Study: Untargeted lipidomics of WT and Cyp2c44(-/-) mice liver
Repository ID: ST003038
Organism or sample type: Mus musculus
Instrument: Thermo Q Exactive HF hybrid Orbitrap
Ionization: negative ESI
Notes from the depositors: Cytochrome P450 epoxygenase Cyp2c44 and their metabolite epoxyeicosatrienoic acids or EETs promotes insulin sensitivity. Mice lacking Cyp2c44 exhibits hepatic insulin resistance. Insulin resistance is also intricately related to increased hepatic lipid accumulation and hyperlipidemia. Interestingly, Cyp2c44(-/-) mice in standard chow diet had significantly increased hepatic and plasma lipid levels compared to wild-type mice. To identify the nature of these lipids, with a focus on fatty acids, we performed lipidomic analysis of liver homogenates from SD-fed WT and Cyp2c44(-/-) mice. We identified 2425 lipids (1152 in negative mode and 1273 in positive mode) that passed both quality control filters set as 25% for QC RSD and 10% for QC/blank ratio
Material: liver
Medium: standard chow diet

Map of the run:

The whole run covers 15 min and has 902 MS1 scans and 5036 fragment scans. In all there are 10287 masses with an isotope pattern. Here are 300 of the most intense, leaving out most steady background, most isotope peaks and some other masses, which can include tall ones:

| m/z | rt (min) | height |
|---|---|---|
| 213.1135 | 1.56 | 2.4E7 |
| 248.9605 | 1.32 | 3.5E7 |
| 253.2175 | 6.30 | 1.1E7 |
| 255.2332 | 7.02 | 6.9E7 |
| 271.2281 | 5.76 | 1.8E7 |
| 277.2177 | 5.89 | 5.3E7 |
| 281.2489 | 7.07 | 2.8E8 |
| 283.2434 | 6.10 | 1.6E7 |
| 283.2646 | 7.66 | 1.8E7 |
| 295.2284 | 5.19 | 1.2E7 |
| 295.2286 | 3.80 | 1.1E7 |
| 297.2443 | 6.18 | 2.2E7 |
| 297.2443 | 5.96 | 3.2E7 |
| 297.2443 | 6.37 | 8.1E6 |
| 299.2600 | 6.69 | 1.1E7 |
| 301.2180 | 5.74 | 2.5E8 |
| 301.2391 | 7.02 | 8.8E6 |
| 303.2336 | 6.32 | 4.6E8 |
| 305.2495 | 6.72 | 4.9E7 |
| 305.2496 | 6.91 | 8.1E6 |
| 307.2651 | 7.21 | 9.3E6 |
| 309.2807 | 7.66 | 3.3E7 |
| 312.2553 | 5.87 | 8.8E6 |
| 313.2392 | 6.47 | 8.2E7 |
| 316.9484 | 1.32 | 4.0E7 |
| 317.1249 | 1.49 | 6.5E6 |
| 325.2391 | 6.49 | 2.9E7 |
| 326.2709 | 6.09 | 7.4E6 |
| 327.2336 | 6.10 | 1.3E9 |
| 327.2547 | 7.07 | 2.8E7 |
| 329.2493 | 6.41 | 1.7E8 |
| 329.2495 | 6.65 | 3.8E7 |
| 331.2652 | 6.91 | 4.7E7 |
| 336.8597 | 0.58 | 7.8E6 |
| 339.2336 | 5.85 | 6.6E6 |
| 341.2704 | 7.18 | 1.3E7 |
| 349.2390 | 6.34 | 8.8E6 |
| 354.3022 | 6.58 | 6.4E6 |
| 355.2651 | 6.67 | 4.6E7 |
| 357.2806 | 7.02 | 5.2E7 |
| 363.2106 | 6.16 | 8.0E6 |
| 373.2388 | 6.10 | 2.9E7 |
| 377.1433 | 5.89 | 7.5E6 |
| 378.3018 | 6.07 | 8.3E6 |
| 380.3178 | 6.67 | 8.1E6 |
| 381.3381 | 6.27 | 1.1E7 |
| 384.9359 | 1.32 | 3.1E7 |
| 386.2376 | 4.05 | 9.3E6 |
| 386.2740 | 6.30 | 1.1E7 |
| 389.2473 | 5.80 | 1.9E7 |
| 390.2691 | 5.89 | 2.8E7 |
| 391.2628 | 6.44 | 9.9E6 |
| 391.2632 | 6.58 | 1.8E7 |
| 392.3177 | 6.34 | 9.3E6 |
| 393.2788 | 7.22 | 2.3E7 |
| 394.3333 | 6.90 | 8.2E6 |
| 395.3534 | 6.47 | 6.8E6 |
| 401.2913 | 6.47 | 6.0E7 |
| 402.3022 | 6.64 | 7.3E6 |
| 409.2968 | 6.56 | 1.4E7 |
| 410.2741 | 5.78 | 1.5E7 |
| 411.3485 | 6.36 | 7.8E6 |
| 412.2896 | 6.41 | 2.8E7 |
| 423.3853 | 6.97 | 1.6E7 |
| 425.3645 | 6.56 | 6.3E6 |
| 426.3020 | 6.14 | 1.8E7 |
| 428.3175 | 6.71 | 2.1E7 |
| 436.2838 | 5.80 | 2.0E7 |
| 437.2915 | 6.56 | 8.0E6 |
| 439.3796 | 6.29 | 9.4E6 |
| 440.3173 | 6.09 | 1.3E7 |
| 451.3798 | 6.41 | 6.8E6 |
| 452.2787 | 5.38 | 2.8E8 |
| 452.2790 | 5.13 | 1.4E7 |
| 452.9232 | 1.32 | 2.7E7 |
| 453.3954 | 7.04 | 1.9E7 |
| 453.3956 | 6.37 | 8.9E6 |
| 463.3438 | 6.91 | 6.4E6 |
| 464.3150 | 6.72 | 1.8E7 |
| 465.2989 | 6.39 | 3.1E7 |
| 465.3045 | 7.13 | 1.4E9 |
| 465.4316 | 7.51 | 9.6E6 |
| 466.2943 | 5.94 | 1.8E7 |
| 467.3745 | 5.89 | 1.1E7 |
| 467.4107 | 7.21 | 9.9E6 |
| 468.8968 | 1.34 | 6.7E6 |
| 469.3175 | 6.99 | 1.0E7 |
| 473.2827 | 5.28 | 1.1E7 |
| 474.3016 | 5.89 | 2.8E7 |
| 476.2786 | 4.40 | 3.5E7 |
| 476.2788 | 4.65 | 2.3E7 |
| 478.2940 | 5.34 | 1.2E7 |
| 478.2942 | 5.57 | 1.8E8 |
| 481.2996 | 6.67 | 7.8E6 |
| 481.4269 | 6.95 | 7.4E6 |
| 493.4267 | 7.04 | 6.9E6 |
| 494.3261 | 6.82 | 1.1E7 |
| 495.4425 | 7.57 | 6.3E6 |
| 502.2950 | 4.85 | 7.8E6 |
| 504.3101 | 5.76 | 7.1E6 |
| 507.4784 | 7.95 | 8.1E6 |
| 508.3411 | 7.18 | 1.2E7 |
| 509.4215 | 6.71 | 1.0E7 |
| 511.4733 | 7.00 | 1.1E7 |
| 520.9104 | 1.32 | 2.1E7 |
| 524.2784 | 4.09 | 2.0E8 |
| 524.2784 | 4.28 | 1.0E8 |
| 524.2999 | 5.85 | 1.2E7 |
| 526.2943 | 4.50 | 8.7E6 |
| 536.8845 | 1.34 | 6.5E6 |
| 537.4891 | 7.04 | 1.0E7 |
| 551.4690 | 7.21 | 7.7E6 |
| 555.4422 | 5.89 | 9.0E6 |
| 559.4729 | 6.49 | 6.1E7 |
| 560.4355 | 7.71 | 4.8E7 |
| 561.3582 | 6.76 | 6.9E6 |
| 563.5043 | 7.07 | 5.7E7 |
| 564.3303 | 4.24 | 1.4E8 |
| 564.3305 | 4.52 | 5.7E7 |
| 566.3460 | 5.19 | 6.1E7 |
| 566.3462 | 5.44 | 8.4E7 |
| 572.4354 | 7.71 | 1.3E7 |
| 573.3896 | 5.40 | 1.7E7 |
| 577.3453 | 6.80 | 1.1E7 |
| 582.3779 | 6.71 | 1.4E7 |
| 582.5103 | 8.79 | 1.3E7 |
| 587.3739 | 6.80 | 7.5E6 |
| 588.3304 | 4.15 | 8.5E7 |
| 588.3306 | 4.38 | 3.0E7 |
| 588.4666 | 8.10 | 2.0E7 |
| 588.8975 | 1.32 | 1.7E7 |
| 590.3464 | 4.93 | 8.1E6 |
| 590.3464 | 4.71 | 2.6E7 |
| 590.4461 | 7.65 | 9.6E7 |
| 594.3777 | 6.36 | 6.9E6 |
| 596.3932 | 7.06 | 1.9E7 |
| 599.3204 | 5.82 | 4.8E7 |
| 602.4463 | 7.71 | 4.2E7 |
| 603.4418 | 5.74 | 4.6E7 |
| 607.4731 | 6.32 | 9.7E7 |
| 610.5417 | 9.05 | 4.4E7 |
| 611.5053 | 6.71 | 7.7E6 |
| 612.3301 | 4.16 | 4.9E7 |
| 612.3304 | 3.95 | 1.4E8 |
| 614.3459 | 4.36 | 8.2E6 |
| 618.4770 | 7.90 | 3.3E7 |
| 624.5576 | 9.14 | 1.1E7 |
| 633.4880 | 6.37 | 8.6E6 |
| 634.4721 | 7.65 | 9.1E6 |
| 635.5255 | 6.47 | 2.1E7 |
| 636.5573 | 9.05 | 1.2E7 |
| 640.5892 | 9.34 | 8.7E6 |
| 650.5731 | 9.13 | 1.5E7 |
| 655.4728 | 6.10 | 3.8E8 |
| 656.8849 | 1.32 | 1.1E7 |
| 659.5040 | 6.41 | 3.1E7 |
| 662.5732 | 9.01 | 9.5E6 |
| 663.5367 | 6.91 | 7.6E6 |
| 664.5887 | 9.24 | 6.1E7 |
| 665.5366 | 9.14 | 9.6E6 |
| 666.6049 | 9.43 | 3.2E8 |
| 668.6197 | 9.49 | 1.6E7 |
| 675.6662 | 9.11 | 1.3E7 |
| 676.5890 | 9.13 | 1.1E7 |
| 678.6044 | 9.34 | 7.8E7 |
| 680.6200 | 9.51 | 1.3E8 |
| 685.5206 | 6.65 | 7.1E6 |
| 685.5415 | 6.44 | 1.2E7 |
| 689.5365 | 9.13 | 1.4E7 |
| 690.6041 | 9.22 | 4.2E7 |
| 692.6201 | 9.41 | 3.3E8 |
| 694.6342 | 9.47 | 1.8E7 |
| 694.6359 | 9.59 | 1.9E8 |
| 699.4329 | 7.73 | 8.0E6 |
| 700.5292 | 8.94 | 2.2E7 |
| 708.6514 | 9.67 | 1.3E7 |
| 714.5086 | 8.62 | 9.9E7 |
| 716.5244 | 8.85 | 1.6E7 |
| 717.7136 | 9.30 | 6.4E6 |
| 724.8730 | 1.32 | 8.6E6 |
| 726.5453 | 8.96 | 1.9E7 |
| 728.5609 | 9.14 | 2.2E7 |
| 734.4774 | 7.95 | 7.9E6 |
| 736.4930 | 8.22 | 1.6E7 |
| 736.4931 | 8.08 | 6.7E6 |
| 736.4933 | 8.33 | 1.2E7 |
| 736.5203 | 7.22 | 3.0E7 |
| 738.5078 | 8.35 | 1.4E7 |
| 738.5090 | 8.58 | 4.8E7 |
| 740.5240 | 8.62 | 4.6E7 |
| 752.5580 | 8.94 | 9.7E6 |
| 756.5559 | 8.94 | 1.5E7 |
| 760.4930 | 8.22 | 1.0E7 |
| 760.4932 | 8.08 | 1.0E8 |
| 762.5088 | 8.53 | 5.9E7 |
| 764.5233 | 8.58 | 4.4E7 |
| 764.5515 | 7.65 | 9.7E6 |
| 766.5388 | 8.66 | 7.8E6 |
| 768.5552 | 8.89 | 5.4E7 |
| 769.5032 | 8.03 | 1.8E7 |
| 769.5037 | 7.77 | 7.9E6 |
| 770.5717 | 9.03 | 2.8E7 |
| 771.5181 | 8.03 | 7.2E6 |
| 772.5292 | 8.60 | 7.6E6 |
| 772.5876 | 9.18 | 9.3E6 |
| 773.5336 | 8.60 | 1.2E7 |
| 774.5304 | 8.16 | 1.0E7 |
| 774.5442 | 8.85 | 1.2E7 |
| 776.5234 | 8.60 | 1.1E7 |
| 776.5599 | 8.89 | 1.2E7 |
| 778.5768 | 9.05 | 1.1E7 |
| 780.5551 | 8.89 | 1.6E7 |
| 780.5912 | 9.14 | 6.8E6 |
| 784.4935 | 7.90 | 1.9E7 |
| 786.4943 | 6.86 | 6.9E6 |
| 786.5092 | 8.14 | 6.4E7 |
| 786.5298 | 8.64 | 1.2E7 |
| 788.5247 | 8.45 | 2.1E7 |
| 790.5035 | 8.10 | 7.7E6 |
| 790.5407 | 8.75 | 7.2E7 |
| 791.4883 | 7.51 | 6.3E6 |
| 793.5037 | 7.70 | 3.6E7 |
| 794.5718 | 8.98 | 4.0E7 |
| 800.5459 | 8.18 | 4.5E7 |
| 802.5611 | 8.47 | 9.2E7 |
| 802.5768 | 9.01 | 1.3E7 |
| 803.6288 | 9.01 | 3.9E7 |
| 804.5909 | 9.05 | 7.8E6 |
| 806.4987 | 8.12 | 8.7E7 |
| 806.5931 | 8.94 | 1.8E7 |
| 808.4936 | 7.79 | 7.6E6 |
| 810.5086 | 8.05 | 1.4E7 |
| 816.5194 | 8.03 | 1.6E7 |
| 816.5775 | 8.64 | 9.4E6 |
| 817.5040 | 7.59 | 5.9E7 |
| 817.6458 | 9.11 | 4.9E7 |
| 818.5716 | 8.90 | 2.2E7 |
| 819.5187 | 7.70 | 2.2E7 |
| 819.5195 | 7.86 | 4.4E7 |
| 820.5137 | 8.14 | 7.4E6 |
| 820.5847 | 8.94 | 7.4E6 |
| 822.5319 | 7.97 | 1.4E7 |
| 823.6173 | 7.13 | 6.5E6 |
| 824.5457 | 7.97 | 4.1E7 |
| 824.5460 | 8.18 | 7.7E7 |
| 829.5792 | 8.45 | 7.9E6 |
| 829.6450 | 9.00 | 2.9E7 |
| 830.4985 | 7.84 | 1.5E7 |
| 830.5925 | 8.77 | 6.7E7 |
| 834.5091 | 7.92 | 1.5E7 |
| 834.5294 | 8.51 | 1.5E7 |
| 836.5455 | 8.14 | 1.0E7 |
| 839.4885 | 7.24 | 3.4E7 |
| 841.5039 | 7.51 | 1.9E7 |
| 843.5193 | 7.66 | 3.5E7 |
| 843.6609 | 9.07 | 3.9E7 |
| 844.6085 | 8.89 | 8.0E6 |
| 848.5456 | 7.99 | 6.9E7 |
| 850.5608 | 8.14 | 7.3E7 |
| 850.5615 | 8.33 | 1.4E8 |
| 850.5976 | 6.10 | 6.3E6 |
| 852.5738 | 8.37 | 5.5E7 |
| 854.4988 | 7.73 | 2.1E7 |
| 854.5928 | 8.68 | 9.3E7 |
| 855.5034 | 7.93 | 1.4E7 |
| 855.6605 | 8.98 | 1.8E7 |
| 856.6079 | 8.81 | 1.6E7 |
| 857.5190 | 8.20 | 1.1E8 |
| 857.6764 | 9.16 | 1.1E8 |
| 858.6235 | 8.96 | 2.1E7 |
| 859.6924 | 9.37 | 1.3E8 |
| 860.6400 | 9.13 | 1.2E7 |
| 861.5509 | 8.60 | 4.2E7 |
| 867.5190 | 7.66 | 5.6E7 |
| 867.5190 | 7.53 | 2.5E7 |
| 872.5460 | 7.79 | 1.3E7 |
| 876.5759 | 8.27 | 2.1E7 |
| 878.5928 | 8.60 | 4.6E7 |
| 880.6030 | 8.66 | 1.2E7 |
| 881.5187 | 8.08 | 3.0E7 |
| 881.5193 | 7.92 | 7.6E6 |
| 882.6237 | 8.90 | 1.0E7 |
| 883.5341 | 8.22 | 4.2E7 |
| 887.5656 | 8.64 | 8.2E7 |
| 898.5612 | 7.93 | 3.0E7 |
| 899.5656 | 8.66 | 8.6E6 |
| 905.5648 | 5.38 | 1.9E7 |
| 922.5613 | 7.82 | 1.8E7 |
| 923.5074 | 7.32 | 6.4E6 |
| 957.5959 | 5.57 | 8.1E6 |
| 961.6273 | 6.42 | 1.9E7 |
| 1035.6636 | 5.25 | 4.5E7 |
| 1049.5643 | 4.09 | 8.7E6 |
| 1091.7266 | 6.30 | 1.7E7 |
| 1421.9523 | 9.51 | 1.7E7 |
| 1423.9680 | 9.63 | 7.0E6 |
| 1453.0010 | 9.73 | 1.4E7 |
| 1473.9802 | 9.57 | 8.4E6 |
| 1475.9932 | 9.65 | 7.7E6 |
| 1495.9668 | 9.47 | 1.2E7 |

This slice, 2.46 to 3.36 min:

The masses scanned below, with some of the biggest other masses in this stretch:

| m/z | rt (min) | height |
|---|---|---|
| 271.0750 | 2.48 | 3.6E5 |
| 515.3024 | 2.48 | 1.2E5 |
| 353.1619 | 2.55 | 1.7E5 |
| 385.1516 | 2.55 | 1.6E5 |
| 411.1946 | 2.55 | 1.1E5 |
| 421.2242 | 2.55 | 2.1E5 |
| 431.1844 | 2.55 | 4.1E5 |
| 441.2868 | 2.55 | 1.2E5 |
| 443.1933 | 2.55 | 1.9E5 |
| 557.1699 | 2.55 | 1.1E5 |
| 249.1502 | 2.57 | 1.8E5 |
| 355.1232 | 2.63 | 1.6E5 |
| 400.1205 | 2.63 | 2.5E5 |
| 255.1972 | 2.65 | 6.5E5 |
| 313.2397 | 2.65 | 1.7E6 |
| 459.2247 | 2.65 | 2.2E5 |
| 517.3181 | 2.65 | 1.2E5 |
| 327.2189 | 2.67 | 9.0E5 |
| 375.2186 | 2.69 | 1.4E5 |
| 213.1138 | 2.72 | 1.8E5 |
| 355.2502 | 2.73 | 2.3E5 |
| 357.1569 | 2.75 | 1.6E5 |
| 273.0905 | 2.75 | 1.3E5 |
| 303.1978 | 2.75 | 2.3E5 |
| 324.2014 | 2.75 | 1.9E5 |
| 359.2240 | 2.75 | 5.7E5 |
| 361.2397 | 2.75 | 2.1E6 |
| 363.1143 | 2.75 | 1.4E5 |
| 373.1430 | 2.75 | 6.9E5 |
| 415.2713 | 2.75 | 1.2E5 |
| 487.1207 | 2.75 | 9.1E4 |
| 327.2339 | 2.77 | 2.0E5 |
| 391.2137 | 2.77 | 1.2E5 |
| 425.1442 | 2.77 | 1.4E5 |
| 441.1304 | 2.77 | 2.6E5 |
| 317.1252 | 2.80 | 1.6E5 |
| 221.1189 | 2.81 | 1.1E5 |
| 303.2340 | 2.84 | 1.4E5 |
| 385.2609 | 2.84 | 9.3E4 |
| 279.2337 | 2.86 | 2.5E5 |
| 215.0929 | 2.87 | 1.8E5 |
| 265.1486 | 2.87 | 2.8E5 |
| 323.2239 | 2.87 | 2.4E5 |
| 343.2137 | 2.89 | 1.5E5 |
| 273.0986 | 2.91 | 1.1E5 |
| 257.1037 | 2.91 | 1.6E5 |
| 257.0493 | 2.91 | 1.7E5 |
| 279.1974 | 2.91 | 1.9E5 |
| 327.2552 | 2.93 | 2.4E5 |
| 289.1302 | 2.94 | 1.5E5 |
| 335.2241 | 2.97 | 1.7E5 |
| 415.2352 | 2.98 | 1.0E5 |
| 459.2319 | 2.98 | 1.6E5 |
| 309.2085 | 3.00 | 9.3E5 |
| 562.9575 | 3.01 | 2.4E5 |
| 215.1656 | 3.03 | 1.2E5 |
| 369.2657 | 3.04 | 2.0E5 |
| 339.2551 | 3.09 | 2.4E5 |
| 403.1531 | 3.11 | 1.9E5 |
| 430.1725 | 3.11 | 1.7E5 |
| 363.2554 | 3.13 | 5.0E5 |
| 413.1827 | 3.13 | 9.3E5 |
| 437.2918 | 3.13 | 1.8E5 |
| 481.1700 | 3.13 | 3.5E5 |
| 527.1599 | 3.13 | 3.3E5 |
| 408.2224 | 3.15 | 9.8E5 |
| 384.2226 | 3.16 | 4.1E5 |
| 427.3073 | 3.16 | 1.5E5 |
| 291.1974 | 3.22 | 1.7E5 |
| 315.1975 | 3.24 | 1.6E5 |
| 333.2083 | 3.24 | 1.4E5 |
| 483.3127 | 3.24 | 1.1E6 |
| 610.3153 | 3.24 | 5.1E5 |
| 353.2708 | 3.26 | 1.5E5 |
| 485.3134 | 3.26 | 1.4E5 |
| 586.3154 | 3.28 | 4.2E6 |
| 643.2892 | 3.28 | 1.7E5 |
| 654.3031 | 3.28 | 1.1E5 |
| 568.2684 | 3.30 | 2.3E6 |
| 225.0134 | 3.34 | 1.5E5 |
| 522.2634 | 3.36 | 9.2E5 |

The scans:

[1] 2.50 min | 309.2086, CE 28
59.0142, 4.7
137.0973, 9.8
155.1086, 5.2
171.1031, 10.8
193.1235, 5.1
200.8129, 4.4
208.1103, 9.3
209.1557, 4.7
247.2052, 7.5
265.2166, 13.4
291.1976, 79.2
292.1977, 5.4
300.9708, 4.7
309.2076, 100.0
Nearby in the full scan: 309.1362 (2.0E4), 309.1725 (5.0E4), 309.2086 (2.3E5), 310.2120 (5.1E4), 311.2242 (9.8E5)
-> Ion formula C18H29O4-; adduct and structure open. Estimated probability 1.00.
Peak assignments: 309.2076 precursor; 291.1976 C18H27O3- (loss of H2O); 265.2166 C17H29O2- (loss of CO2); 209.1557 C13H21O2-; 208.1103 C12H16O3-•; 193.1235 C12H17O2-; 171.1031 C9H15O3-; 155.1086 C9H15O2-; 137.0973 C9H13O-; 59.0142 C2H3O2-

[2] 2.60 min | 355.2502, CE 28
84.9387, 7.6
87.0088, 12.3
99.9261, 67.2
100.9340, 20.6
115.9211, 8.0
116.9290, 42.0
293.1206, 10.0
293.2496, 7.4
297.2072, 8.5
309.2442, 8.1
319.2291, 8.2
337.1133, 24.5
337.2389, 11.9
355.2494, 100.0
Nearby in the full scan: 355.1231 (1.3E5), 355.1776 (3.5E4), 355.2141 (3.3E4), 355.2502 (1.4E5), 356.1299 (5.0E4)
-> By mass alone: 87.0088 C3H3O3-. The spectrum may be mixed.

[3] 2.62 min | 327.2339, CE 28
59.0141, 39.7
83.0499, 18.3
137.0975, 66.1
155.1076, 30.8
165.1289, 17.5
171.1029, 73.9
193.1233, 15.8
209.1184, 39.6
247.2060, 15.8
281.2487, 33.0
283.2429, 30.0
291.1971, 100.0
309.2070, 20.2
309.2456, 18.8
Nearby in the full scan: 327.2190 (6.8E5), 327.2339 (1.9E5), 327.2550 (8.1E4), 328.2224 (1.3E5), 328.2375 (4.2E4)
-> Best ion formula, uncertain: C22H31O2-. The call may need more than this one scan. The spectrum may be mixed.

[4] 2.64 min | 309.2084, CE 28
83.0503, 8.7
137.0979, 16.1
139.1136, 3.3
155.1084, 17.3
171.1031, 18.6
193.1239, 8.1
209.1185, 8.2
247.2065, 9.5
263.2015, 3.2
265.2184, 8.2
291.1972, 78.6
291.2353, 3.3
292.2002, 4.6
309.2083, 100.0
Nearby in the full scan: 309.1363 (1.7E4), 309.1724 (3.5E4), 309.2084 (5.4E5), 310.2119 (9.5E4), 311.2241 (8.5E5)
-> Ion formula C18H29O4-; adduct and structure open. Estimated probability 1.00.
Peak assignments: 309.2083 precursor; 291.1972 C18H27O3- (loss of H2O); 265.2184 C17H29O2- (loss of CO2); 263.2015 C17H27O2- (loss of CH2O2); 247.2065 C17H27O- (loss of CH2O3); 209.1185 C12H17O3-; 193.1239 C12H17O2-; 171.1031 C9H15O3-; 155.1084 C9H15O2-; 139.1136 C9H15O-; 137.0979 C9H13O-; 83.0503 C5H7O-

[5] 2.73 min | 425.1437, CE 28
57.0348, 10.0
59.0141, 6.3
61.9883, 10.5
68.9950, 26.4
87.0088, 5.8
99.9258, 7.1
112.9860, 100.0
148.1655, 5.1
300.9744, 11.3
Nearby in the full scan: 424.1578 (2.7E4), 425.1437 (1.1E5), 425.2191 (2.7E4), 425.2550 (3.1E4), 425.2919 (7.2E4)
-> By mass alone: 87.0088 C3H3O3-, 59.0141 C2H3O2-, 57.0348 C3H5O-. The spectrum may be mixed.

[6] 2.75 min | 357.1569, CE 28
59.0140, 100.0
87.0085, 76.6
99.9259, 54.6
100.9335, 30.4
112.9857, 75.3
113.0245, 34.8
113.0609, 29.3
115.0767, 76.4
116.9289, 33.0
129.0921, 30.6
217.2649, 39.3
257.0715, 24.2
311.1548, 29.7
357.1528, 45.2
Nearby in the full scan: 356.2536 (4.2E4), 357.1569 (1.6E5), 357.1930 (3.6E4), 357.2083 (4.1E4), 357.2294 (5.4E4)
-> Candidate ion formulas, none certain: C18H21N4O4- 0.56; C17H25O8- 0.42. Under C18H21N4O4-: peaks explained: 257.0715 C17H9N2O-, 129.0921 C7H13O2-, 115.0767 C6H11O2-, 113.0609 C6H9O2-, 113.0245 C5H5O3-, 87.0085 C3H3O3-, 59.0140 C2H3O2-. The spectrum may be mixed.

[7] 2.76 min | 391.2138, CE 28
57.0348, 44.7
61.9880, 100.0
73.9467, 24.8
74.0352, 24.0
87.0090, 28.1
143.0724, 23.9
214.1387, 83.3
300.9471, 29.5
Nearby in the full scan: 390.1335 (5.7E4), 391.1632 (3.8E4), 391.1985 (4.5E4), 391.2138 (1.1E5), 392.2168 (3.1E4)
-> Best ion formula, uncertain: C22H31O6-. This scan alone may not settle the call. Some main peaks are unassigned, so the spectrum may be mixed. The spectrum may be mixed.

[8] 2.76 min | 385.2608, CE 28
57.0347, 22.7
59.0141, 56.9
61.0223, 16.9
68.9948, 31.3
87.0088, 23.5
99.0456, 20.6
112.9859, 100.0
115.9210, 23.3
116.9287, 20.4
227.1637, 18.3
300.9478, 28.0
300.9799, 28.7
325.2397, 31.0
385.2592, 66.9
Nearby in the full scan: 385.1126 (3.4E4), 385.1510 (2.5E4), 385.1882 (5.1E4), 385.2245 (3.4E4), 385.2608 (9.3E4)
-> Best ion formula, uncertain: C21H37O6-. This ion alone may not settle the call. The spectrum may be mixed.

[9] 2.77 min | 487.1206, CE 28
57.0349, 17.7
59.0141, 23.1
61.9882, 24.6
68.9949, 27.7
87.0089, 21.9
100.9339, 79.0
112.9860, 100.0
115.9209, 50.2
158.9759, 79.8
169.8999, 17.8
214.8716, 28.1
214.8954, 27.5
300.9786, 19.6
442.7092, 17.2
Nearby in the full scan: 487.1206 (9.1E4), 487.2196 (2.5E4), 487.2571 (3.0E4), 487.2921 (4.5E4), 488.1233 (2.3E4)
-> By mass alone: 87.0089 C3H3O3-, 59.0141 C2H3O2-, 57.0349 C3H5O-. The spectrum may be mixed.

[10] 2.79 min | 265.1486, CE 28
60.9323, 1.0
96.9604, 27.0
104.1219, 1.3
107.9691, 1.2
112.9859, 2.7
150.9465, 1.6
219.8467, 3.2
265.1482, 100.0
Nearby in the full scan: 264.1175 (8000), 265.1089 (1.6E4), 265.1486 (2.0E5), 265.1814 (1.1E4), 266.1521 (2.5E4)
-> Likely Dodecyl sulfate, CCCCCCCCCCCCOS(=O)(=O)O or a close isomer (C12H26O4S, [M-H]-). This scan alone may not settle the call. Estimated probability 0.85.
Peak assignments: 265.1482 precursor; 96.9604 HO4S-

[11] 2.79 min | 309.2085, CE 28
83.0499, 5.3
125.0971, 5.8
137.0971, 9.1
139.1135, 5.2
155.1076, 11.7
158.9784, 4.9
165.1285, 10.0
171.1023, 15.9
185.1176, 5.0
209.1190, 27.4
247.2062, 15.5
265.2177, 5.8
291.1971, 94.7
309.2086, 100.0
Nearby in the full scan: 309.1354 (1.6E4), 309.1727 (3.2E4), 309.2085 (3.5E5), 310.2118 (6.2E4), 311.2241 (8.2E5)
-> Ion formula C18H29O4-; adduct and structure open. Estimated probability 1.00.
Peak assignments: 309.2086 precursor; 291.1971 C18H27O3- (loss of H2O); 265.2177 C17H29O2- (loss of CO2); 247.2062 C17H27O- (loss of CH2O3); 209.1190 C12H17O3-; 185.1176 C10H17O3-; 171.1023 C9H15O3-; 165.1285 C11H17O-; 155.1076 C9H15O2-; 139.1135 C9H15O-; 137.0971 C9H13O-; 125.0971 C8H13O-; 83.0499 C5H7O-

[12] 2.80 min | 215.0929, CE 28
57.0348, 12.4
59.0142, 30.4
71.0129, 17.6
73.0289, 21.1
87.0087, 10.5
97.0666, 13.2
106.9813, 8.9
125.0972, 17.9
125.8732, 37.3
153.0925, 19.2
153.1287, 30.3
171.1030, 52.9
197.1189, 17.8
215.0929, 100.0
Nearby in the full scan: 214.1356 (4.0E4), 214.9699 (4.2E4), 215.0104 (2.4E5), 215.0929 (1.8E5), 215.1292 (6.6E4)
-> Ion formula C10H15O5-; adduct and structure open. Estimated probability 1.00.
Peak assignments: 215.0929 precursor; 171.1030 C9H15O3- (loss of CO2); 153.0925 C9H13O2- (loss of CH2O3); 125.0972 C8H13O- (loss of C2H2O4); 97.0666 C6H9O-; 87.0087 C3H3O3-; 73.0289 C3H5O2-; 59.0142 C2H3O2-; 57.0348 C3H5O-

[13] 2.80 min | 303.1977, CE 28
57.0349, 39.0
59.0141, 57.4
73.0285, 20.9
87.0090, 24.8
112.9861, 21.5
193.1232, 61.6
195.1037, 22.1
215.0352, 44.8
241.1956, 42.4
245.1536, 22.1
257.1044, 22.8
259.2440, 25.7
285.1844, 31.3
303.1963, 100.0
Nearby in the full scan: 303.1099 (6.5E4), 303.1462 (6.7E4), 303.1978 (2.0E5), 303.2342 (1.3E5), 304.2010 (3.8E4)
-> Best ion formula, uncertain: C19H27O3-. The spectrum may be mixed.

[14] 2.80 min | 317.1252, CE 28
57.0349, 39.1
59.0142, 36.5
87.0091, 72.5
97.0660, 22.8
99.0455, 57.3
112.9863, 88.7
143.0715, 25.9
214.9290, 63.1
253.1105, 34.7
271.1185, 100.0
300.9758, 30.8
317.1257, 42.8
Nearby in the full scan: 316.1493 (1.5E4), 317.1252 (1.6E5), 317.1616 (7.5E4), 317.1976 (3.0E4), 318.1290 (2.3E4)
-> Ion formula C14H21O8-; adduct and structure open. Estimated probability 0.94.
Peak assignments: 317.1257 precursor; 271.1185 C13H19O6- (loss of CH2O2); 143.0715 C7H11O3-; 99.0455 C5H7O2-; 97.0660 C6H9O-; 87.0091 C3H3O3-; 59.0142 C2H3O2-; 57.0349 C3H5O-

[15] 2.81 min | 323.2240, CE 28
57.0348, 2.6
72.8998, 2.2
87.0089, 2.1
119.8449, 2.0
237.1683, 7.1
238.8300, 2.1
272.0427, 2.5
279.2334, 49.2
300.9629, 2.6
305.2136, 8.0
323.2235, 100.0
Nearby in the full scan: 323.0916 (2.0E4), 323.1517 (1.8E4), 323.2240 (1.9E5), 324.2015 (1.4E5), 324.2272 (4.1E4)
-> Best ion formula, uncertain: C19H31O4-. Estimated probability 0.78.
Peak assignments: 323.2235 precursor; 305.2136 C19H29O3- (loss of H2O); 279.2334 C18H31O2- (loss of CO2); 87.0089 C3H3O3-; 57.0348 C3H5O-

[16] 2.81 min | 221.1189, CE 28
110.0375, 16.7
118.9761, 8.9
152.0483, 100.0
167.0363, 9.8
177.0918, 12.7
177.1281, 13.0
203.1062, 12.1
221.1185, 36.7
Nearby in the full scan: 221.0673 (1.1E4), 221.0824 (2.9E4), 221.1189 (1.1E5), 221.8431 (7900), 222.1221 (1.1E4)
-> Ion formula C13H17O3-; adduct and structure open. Estimated probability 0.99.
Peak assignments: 221.1185 precursor; 177.1281 C12H17O- (loss of CO2); 177.0918 C11H13O2- (loss of C2H4O); 152.0483 C8H8O3-•; 110.0375 C6H6O2-•

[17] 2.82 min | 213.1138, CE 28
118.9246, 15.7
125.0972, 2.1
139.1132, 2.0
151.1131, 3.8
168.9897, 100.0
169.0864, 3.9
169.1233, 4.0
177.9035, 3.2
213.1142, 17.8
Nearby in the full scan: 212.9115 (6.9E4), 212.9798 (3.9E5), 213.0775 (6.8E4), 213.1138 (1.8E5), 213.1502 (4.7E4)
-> Ion formula C11H17O4-; adduct and structure open. This ion alone may not settle the call. Some main peaks are unassigned, so the spectrum may be mixed. The spectrum may be mixed.

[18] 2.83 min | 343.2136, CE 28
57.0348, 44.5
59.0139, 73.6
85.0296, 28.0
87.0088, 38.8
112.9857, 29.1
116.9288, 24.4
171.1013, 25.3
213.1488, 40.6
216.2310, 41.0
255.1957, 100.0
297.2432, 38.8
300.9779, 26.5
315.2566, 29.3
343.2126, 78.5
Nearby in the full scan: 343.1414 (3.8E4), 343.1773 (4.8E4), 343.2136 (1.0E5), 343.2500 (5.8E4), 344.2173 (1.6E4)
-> Best ion formula, uncertain: C18H31O6-. This scan alone may not settle the call. The spectrum may be mixed.

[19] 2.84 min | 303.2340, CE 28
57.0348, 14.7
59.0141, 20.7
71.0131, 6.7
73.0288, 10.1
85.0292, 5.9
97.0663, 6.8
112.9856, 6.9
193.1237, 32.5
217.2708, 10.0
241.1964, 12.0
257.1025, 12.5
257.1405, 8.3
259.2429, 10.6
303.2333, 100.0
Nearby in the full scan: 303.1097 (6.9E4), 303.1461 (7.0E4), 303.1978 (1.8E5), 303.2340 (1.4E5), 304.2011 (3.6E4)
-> Likely formula C20H32O2 ([M-H]-, ion C20H31O2-). Estimated probability 0.86. The spectrum may be mixed.
Peak assignments: 303.2333 precursor; 259.2429 C19H31- (loss of CO2); 241.1964 C18H25- (loss of C2H6O2); 193.1237 C12H17O2-; 97.0663 C6H9O-; 85.0292 C4H5O2-; 73.0288 C3H5O2-; 71.0131 C3H3O2-; 59.0141 C2H3O2-; 57.0348 C3H5O-

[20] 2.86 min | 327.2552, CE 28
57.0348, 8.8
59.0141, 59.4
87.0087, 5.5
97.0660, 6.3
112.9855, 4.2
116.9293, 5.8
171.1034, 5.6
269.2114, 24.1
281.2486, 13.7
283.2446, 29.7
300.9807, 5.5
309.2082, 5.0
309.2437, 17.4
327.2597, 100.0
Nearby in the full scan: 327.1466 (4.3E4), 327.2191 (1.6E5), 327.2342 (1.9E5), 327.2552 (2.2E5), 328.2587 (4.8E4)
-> By mass alone: 171.1034 C9H15O3-, 97.0660 C6H9O-, 87.0087 C3H3O3-, 59.0141 C2H3O2-, 57.0348 C3H5O-. The spectrum may be mixed.

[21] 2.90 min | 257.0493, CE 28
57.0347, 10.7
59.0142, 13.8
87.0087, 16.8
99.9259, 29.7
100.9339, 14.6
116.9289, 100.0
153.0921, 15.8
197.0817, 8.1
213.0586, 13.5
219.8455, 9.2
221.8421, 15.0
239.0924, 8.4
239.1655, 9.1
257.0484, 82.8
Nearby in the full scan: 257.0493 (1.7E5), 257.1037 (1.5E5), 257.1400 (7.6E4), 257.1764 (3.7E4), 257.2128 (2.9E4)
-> By mass alone: 87.0087 C3H3O3-, 59.0142 C2H3O2-, 57.0347 C3H5O-. The spectrum may be mixed.

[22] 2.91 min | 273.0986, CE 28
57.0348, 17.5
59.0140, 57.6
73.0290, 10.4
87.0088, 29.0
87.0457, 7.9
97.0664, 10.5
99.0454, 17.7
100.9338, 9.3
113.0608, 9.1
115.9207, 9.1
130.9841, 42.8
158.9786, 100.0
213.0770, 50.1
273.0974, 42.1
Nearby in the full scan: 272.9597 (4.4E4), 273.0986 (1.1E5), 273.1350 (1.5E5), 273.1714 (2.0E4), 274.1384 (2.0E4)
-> Ion formula C12H17O7-; adduct and structure open. Estimated probability 0.92. The spectrum may be mixed.
Peak assignments: 273.0974 precursor; 213.0770 C10H13O5- (loss of C2H4O2); 113.0608 C6H9O2-; 99.0454 C5H7O2-; 97.0664 C6H9O-; 87.0457 C4H7O2-; 87.0088 C3H3O3-; 73.0290 C3H5O2-; 59.0140 C2H3O2-; 57.0348 C3H5O-

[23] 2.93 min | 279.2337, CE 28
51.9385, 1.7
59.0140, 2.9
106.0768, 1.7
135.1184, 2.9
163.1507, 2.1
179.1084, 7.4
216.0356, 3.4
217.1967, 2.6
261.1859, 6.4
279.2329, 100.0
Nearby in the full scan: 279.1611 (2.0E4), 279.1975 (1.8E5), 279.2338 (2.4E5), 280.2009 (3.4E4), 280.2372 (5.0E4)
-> Best ion formula, uncertain: C18H31O2-. This scan alone may not settle the call. Estimated probability 0.87. The spectrum may be mixed.
Peak assignments: 279.2329 precursor; 217.1967 C16H25- (loss of C2H6O2); 179.1084 C11H15O2-; 135.1184 C10H15-; 59.0140 C2H3O2-

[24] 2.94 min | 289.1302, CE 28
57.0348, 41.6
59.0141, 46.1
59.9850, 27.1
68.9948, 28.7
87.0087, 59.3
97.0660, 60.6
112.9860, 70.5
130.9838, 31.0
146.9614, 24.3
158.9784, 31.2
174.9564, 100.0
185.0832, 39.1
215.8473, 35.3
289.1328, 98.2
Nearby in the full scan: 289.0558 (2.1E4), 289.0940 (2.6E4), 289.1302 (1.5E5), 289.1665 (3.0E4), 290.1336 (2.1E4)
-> Reads as magnesium adduct ion (MgC12H24NO3Cl-). Estimated probability 0.54.

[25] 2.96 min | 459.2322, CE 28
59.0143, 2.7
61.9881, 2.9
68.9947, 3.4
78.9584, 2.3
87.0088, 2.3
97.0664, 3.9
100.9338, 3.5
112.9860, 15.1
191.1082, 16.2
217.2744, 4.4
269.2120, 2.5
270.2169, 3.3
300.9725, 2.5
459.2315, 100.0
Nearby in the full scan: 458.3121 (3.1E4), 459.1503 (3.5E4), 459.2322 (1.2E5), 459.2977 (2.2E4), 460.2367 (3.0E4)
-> By mass alone: 97.0664 C6H9O-, 87.0088 C3H3O3-, 59.0143 C2H3O2-. The spectrum may be mixed.

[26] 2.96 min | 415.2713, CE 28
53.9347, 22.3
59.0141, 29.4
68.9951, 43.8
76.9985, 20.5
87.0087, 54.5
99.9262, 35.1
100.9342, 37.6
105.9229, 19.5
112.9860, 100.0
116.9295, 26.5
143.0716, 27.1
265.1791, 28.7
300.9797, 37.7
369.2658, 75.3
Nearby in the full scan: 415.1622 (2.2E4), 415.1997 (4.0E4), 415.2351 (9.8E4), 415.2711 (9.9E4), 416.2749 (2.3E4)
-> Losses from the precursor: CH2O2 to 369.2658. By mass alone: 143.0716 C7H11O3-, 87.0087 C3H3O3-, 59.0141 C2H3O2-. The spectrum may be mixed.

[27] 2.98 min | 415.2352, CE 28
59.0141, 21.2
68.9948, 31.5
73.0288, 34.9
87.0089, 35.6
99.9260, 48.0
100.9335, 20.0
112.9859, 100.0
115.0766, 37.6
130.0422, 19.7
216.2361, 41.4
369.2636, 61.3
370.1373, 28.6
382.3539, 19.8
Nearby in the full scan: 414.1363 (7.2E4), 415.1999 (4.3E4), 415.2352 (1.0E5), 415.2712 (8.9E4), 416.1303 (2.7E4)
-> By mass alone: 115.0766 C6H11O2-, 87.0089 C3H3O3-, 59.0141 C2H3O2-. The spectrum may be mixed.

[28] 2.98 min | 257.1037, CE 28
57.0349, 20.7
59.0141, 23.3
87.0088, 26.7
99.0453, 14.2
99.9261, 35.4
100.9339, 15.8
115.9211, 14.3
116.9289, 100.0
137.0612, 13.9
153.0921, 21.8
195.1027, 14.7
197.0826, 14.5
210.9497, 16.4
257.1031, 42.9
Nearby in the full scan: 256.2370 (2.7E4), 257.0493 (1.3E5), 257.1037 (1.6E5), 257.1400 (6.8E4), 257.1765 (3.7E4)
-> Ion formula C12H17O6-; adduct and structure open. This scan alone may not settle the call. The spectrum may be mixed.

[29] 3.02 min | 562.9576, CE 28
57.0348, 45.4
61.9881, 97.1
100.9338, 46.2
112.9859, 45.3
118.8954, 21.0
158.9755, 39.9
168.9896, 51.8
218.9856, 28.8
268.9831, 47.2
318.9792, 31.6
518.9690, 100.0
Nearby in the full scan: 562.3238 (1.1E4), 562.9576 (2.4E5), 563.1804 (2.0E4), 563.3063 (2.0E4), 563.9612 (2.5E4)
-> Likely inorganic or metal-containing ion. Estimated probability 0.80.

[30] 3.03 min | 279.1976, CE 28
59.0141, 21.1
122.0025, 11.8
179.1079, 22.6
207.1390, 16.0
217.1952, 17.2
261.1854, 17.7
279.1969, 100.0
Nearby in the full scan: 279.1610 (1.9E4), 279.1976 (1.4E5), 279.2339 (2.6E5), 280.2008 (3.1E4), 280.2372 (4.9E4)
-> Tentatively the lipid FA 17:3;O (C17H28O3, [M-H]-). Estimated probability 0.55. The spectrum may be mixed.
Peak assignments: 279.1969 precursor; 261.1854 C17H25O2- (loss of H2O); 207.1390 C13H19O2- (loss of C4H8O); 179.1079 C11H15O2-; 59.0141 C2H3O2-

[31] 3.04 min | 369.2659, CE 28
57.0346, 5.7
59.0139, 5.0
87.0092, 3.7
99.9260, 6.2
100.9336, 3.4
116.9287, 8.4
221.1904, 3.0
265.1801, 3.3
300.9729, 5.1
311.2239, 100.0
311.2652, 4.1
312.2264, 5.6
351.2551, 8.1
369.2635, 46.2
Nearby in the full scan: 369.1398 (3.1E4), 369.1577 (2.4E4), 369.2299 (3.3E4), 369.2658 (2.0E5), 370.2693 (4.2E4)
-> Candidate ion formulas, none certain: C21H37O5- 0.84; C22H33N4O- 0.15. Under C21H37O5-: peaks explained: 351.2551 C21H35O4-, 311.2239 C18H31O4-, 59.0139 C2H3O2-, 57.0346 C3H5O-.

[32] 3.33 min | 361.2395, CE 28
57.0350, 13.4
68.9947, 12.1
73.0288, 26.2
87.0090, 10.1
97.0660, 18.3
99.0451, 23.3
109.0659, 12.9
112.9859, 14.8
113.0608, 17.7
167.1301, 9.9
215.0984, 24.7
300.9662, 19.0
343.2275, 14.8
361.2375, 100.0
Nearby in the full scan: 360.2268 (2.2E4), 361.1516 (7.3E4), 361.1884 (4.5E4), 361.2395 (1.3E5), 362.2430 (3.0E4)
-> Likely formula C22H34O4 ([M-H]-, ion C22H33O4-). This scan alone may not settle the call. Estimated probability 0.92. The spectrum may be mixed.
Peak assignments: 361.2375 precursor; 343.2275 C22H31O3- (loss of H2O); 113.0608 C6H9O2-; 109.0659 C7H9O-; 99.0451 C5H7O2-; 97.0660 C6H9O-; 87.0090 C3H3O3-; 73.0288 C3H5O2-; 57.0350 C3H5O-

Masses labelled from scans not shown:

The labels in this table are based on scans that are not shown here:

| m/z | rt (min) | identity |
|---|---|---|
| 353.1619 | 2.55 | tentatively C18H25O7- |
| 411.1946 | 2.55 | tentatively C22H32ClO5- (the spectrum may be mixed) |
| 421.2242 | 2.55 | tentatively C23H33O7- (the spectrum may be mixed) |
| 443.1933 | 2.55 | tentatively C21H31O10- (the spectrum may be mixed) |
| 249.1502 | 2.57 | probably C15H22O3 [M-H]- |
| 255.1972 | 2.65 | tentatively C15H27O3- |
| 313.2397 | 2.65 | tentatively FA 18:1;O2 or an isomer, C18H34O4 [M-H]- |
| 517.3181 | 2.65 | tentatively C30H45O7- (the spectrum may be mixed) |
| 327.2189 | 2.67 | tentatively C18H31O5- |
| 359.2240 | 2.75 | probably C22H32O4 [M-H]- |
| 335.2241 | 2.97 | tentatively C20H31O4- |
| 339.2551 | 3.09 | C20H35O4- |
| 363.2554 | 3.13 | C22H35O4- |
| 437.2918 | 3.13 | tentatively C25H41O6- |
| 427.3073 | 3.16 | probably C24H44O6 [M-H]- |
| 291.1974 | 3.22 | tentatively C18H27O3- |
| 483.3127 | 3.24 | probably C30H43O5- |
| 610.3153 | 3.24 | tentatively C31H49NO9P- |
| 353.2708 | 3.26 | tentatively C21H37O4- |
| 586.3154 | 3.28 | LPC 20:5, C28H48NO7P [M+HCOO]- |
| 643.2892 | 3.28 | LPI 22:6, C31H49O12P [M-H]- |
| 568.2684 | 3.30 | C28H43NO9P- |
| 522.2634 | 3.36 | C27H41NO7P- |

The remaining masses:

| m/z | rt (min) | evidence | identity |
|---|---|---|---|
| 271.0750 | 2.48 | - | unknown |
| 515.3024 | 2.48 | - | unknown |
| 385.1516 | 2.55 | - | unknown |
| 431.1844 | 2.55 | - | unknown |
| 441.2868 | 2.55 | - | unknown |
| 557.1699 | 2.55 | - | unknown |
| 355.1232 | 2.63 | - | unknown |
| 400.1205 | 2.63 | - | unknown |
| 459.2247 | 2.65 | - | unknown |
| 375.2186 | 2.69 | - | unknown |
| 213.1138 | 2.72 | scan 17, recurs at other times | probably C11H17O4- (the spectrum may be mixed) (perhaps background, or a peak's tail) |
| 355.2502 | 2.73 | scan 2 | unknown |
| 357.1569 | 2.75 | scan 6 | unknown |
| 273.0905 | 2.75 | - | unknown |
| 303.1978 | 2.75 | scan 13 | tentatively C19H27O3- (the spectrum may be mixed) |
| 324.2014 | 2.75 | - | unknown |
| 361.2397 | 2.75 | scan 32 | probably C22H34O4 [M-H]- (the spectrum may be mixed) |
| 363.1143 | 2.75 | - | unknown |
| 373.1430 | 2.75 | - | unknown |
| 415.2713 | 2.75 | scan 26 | unknown |
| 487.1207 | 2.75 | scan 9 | unknown |
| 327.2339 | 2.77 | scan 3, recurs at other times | tentatively C22H31O2- (the spectrum may be mixed) (perhaps background, or a peak's tail) |
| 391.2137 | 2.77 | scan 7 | tentatively C22H31O6- (the spectrum may be mixed) |
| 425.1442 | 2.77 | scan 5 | unknown |
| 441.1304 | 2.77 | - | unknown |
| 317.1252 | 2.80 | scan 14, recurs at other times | C14H21O8- (perhaps background, or a peak's tail) |
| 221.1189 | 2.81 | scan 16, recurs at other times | C13H17O3- (perhaps background, or a peak's tail) |
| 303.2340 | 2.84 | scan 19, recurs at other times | probably C20H32O2 [M-H]- (the spectrum may be mixed) (perhaps background, or a peak's tail) |
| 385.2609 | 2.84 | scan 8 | tentatively C21H37O6- (the spectrum may be mixed) |
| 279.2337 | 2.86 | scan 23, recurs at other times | tentatively C18H31O2- (the spectrum may be mixed) (perhaps background, or a peak's tail) |
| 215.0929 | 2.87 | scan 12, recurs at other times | C10H15O5- (perhaps background, or a peak's tail) |
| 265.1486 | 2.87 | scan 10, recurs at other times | likely Dodecyl sulfate or an isomer, C12H26O4S [M-H]-, usually a lab contaminant (perhaps background, or a peak's tail) |
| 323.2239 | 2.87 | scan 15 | tentatively C19H31O4- |
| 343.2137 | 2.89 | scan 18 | tentatively C18H31O6- (the spectrum may be mixed) |
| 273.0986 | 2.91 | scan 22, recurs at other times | C12H17O7- (the spectrum may be mixed) (perhaps background, or a peak's tail) |
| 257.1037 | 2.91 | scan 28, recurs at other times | probably C12H17O6- (the spectrum may be mixed) (perhaps background, or a peak's tail) |
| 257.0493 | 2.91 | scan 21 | unknown |
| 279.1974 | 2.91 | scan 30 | tentatively FA 17:3;O, C17H28O3 [M-H]- (the spectrum may be mixed) |
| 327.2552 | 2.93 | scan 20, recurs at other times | unknown (perhaps background, or a peak's tail) |
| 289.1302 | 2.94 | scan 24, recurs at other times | probably a magnesium adduct ion (perhaps background, or a peak's tail) |
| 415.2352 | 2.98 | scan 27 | unknown |
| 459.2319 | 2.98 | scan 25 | unknown |
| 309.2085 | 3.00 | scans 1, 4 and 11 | C18H29O4- |
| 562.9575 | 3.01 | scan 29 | probably an inorganic or metal-containing ion |
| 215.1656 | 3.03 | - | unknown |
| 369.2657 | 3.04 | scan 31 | unknown |
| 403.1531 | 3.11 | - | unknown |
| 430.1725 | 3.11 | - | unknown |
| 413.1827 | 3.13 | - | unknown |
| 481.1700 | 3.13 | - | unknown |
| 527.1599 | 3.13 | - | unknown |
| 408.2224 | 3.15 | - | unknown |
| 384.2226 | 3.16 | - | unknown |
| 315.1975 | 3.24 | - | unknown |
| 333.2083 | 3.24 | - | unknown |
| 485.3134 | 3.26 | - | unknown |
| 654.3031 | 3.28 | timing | probably [M+HCOO+HCOONa]- of the molecule that gives 586.3154 (LPC 20:5) |
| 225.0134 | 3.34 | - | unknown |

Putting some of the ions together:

- At 3.28 min, 2 masses probably come from one molecule, LPC 20:5 (C28H48NO7P): 586.3154 [M+HCOO]- and 654.3031 [M+HCOO+HCOONa]-.